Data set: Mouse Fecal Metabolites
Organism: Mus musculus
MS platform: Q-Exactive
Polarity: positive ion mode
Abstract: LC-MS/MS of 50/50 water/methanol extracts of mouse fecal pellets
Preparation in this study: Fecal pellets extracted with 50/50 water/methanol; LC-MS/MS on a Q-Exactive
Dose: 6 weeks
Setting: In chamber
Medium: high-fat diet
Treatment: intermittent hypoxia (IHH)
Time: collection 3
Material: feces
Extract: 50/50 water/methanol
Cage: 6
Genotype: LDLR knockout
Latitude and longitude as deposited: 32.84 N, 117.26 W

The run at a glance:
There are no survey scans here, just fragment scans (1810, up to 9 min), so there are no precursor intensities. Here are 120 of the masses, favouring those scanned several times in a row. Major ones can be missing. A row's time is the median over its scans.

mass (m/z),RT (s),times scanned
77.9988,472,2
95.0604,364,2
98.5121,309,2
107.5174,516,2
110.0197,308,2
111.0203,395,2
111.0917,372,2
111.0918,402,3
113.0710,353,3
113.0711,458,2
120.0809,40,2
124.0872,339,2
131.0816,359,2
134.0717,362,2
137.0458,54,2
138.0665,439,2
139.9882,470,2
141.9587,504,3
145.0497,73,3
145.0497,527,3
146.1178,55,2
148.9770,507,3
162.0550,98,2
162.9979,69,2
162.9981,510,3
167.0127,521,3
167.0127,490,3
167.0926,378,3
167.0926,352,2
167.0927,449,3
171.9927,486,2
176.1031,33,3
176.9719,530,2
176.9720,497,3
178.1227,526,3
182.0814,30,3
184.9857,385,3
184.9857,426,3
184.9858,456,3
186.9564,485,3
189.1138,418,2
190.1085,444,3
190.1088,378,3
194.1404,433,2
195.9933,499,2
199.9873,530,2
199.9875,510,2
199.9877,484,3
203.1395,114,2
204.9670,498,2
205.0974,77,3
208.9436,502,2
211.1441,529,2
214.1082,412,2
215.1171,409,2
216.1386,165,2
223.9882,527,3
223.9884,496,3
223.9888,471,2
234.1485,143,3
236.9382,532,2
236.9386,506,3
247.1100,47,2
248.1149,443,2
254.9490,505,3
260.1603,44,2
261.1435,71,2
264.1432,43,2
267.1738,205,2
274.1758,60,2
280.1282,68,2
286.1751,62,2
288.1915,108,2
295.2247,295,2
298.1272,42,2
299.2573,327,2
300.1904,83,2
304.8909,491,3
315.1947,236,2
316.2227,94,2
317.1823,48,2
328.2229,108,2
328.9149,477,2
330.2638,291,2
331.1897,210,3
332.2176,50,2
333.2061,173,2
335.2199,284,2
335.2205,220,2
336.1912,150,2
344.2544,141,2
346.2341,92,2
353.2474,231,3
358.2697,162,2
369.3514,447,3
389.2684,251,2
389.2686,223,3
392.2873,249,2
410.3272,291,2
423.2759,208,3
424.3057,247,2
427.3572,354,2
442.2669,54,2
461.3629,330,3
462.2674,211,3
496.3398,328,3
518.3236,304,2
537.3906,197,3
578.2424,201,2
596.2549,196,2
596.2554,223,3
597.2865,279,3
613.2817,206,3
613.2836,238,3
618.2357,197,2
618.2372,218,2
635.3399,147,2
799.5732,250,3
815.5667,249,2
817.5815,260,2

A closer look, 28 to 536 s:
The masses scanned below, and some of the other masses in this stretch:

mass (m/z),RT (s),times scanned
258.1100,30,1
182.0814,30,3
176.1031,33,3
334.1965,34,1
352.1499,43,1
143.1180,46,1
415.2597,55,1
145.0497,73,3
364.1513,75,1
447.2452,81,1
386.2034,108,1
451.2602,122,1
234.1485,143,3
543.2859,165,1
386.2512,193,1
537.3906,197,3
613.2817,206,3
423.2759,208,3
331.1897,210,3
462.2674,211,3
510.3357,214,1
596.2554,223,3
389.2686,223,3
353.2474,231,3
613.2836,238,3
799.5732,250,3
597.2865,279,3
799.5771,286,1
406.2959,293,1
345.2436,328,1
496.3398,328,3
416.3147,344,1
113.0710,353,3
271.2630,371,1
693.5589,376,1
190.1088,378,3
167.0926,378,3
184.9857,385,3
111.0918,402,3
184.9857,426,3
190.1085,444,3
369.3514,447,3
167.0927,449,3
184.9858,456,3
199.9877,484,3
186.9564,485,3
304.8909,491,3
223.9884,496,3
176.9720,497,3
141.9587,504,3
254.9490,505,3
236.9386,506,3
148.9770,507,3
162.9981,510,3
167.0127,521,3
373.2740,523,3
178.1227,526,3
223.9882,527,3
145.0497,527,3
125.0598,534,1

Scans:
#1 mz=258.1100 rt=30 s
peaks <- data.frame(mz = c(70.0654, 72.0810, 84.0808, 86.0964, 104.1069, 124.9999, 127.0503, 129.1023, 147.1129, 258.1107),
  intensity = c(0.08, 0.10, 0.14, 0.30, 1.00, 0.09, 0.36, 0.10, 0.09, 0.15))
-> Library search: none. No confident formula. Fragments with one fitting formula: 104.1069 C5H14NO+, 86.0964 C5H12N+, 84.0808 C5H10N+, 72.0810 C4H10N+, 70.0654 C4H8N+. Possible markers: 104.1069 (choline).

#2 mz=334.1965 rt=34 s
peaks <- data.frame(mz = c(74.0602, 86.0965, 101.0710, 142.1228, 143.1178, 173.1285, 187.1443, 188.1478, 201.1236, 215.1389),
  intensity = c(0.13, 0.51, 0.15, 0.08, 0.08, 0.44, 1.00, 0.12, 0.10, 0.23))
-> Tentatively Leu-Thr-Thr, CC(C)CC(N)C(=O)NC(C(=O)NC(C(=O)O)C(C)O)C(C)O or a related isomer (C14H27N3O6, [M+H]+). Estimated probability 0.51.
Possible structures for C14H27N3O6 [M+H]+ (probability):
Leu-Thr-Thr, CC(C)CC(N)C(=O)NC(C(=O)NC(C(=O)O)C(C)O)C(C)O (28%)
Ile-Thr-Thr, CCC(C)C(N)C(=O)NC(C(=O)NC(C(=O)O)C(C)O)C(C)O (8%)
none of these (64%)

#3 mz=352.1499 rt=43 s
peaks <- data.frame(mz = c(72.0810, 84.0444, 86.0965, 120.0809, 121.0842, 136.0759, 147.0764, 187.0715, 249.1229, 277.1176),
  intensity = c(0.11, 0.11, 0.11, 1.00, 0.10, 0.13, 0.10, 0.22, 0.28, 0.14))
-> Peaks explained: 249.1229 C13H17N2O3+, 187.0715 C7H11N2O4+, 120.0809 C8H10N+. Likely Phe-Glu-Gly, NC(Cc1ccccc1)C(=O)NC(CCC(=O)O)C(=O)NCC(=O)O or a close isomer (C16H21N3O6, [M+H]+). Estimated probability 0.72.

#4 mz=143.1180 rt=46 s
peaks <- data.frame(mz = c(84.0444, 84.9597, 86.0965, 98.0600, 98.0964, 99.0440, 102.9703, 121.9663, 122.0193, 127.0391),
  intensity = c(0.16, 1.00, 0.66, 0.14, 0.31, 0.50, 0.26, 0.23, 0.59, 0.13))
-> Best ion formula, uncertain: C7H15N2O+. May be an in-source fragment. Much of the strong signal is not assigned to this ion.

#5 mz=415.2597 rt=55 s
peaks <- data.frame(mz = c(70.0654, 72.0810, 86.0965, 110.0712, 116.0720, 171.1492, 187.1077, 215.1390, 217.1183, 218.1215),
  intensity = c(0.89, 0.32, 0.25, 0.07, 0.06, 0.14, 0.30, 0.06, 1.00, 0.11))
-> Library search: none. Formula candidates: C24H35N2O4+ 0.18. Fragments with one fitting formula: 86.0965 C5H12N+, 72.0810 C4H10N+, 70.0654 C4H8N+. Possible markers: 86.0965 (leucine or isoleucine immonium), 70.0654 (proline immonium).

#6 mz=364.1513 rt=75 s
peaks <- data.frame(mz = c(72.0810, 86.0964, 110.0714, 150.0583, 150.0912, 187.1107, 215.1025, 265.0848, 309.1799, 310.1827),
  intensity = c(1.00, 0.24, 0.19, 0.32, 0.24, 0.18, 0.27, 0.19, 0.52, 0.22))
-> Tentatively Val-Asp-Met, CSCCC(NC(=O)C(CC(=O)O)NC(=O)C(N)C(C)C)C(=O)O or a related isomer (C14H25N3O6S, [M+H]+). Estimated probability 0.53. Class: Polypeptides.

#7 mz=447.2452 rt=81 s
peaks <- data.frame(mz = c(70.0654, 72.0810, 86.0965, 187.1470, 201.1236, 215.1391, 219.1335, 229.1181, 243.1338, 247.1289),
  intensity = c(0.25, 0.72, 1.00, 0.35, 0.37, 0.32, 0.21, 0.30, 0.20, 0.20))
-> Best ion formula, uncertain: C19H35N4O8+. This scan alone may not settle the call. Estimated probability 0.76.

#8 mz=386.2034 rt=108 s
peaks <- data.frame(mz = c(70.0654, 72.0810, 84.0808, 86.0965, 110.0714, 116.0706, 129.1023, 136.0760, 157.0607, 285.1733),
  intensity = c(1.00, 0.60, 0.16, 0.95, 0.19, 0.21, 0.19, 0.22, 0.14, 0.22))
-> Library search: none. No confident formula. Fragments with one fitting formula: 116.0706 C5H10NO2+, 86.0965 C5H12N+, 84.0808 C5H10N+, 72.0810 C4H10N+, 70.0654 C4H8N+. Possible markers: 86.0965 (leucine or isoleucine immonium), 84.0808 (lysine or pipecolate immonium), 70.0654 (proline immonium).

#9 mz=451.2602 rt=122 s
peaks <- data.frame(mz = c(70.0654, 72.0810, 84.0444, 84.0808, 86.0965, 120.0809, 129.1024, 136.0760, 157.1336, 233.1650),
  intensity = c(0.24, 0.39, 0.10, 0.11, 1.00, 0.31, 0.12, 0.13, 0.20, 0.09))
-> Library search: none. Formula candidates: C27H35N2O4+ 0.13. Fragments with one fitting formula: 120.0809 C8H10N+, 86.0965 C5H12N+, 84.0808 C5H10N+, 72.0810 C4H10N+, 70.0654 C4H8N+. Possible markers: 120.0809 (phenylalanine immonium), 86.0965 (leucine or isoleucine immonium), 70.0654 (proline immonium).

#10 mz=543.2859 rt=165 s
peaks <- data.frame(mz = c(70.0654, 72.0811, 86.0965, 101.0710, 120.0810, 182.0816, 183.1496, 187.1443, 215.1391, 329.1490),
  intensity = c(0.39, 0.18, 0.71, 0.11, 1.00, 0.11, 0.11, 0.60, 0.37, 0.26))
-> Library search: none. No confident formula. Fragments with one fitting formula: 120.0810 C8H10N+, 101.0710 C4H9N2O+, 86.0965 C5H12N+, 72.0811 C4H10N+, 70.0654 C4H8N+. Possible markers: 120.0810 (phenylalanine immonium), 86.0965 (leucine or isoleucine immonium), 70.0654 (proline immonium).

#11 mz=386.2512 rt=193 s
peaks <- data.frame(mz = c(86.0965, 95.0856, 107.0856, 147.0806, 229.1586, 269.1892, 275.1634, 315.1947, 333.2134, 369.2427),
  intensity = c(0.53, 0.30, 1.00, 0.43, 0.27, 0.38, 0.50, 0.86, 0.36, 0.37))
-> Assigned ions: 315.1947 C20H27O3+, 275.1634 C17H23O3+, 107.0856 C8H11+. Best ion formula, uncertain: C20H36NO6+. Estimated probability 0.76.

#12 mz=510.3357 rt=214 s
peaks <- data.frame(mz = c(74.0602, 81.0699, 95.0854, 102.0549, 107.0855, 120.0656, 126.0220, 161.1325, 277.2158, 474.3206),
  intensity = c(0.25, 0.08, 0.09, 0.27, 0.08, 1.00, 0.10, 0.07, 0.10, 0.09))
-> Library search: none. No confident formula. Fragments with one fitting formula: 120.0656 C4H10NO3+, 102.0549 C4H8NO2+, 95.0854 C7H11+, 81.0699 C6H9+, 74.0602 C3H8NO+.

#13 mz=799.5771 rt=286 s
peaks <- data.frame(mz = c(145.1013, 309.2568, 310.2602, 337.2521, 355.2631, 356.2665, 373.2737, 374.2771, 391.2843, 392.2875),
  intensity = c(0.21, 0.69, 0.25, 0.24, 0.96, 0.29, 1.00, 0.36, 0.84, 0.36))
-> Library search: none. No confident formula. Fragments with one fitting formula: 145.1013 C11H13+.

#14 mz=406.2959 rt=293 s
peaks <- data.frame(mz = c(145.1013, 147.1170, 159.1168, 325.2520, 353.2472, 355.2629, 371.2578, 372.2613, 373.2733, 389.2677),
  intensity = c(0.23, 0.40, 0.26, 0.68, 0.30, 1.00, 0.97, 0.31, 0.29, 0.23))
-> Composition C24H40NO4+; not identified further. Estimated probability 1.00. Class: Steroids and steroid derivatives.

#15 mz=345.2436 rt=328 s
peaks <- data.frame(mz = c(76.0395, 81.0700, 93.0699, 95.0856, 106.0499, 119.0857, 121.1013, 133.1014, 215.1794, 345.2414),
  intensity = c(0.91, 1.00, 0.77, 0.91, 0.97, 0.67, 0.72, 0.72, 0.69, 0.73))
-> Assigned product ions: 95.0856 C7H11+, 93.0699 C7H9+, 81.0700 C6H9+. Best ion formula, uncertain: C22H33O3+. Estimated probability 0.78.

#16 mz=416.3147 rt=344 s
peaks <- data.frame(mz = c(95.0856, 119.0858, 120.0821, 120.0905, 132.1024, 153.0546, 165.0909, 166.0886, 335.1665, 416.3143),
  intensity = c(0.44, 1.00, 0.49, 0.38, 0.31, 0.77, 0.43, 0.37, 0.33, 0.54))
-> Assigned product ions: 153.0546 C8H9O3+, 120.0821 C8H10N+, 119.0858 C9H11+. Best ion formula, uncertain: C26H42NO3+. Estimated probability 0.87.

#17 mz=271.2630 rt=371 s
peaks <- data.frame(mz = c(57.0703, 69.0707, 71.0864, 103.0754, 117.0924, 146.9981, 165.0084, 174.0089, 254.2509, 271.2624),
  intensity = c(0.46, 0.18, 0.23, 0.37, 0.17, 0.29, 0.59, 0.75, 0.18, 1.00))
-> Ion C17H35O2+, likely [M+H]+ of C17H34O2; structure open.

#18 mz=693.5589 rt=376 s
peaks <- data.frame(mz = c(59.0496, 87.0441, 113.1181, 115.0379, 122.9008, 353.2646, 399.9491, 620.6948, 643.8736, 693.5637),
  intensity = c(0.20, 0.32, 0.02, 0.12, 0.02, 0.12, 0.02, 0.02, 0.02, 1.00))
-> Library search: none. No confident formula. Fragments with one fitting formula: 87.0441 C4H7O2+, 59.0496 C3H7O+.

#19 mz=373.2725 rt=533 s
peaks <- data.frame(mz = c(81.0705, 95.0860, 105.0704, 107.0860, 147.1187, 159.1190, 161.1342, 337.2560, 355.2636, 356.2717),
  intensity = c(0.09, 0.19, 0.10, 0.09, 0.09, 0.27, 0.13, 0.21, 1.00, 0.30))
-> Composition C24H37O3+; not identified further. Estimated probability 0.99. Class: Steroids and steroid derivatives.
Possible structures (probability):
3a,7k-chenodeoxy-cholic-acid, CC(CCC(=O)O)C1CCC2C3C(=O)CC4CC(O)CCC4(C)C3CCC12C as [M+H-H2O]+ (5%)
3beta,5alpha,6beta-Trihydroxycholan-24-oic Acid, CC(CCC(=O)O)C1CCC2C3CC(O)C4(O)CC(O)CCC4(C)C3CCC12C as [M+H-2H2O]+ (4%)
Muricholic acid, CC(CCC(=O)O)C1CCC2C3C(O)C(O)C4CC(O)CCC4(C)C3CCC12C as [M+H-2H2O]+ (4%)
none of these (87%)

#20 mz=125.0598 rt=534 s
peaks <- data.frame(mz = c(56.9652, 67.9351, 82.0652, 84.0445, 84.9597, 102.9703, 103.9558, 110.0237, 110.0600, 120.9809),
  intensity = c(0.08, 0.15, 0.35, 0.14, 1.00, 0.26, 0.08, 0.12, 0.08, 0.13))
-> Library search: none. No confident formula. Fragments with one fitting formula: 84.0445 C4H6NO+.

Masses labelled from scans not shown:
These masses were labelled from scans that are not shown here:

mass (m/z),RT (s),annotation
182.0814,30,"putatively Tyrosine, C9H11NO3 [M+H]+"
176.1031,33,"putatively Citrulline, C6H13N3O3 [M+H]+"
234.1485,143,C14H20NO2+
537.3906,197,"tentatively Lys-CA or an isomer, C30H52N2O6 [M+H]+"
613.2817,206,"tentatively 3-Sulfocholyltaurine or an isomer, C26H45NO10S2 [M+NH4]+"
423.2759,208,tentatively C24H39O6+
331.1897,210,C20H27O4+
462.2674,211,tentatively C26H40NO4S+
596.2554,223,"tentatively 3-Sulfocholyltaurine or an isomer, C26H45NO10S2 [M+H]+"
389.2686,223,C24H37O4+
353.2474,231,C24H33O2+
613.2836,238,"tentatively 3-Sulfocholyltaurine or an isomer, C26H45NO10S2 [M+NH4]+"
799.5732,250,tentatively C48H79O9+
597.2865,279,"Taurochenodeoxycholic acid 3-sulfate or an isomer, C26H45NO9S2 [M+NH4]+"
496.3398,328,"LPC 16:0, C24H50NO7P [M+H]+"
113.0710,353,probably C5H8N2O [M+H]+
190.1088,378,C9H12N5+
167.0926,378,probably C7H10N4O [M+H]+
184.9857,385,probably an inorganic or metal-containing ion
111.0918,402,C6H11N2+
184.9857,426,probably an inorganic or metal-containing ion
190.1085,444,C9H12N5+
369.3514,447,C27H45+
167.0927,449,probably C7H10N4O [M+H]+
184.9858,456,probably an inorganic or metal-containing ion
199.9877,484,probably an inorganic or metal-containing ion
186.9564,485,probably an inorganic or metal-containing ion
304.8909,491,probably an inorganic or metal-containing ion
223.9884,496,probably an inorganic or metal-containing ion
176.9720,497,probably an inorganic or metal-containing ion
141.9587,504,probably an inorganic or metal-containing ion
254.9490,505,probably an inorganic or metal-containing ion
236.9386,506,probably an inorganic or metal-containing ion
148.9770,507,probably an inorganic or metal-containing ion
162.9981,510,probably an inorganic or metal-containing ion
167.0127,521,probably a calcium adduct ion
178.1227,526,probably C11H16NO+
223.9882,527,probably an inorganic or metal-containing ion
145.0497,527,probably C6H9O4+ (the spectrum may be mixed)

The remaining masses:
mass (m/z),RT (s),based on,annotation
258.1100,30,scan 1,no label
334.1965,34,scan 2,"tentatively Leu-Thr-Thr or an isomer, C14H27N3O6 [M+H]+"
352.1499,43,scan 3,"likely Phe-Glu-Gly or an isomer, C16H21N3O6 [M+H]+"
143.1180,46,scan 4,tentatively C7H15N2O+ (the spectrum may be mixed)
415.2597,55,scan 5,no label
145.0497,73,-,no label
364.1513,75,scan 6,"tentatively Val-Asp-Met or an isomer, C14H25N3O6S [M+H]+"
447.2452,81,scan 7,tentatively C19H35N4O8+
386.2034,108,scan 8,no label
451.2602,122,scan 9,no label
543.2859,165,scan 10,no label
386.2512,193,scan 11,tentatively C20H36NO6+
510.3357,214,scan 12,no label
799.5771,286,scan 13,no label
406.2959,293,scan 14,C24H40NO4+
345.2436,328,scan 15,tentatively C22H33O3+
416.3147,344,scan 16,tentatively C26H42NO3+
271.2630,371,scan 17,probably C17H34O2 [M+H]+
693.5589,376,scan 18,no label
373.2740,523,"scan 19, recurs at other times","C24H37O3+ (perhaps background, or a peak's tail)"
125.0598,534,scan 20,no label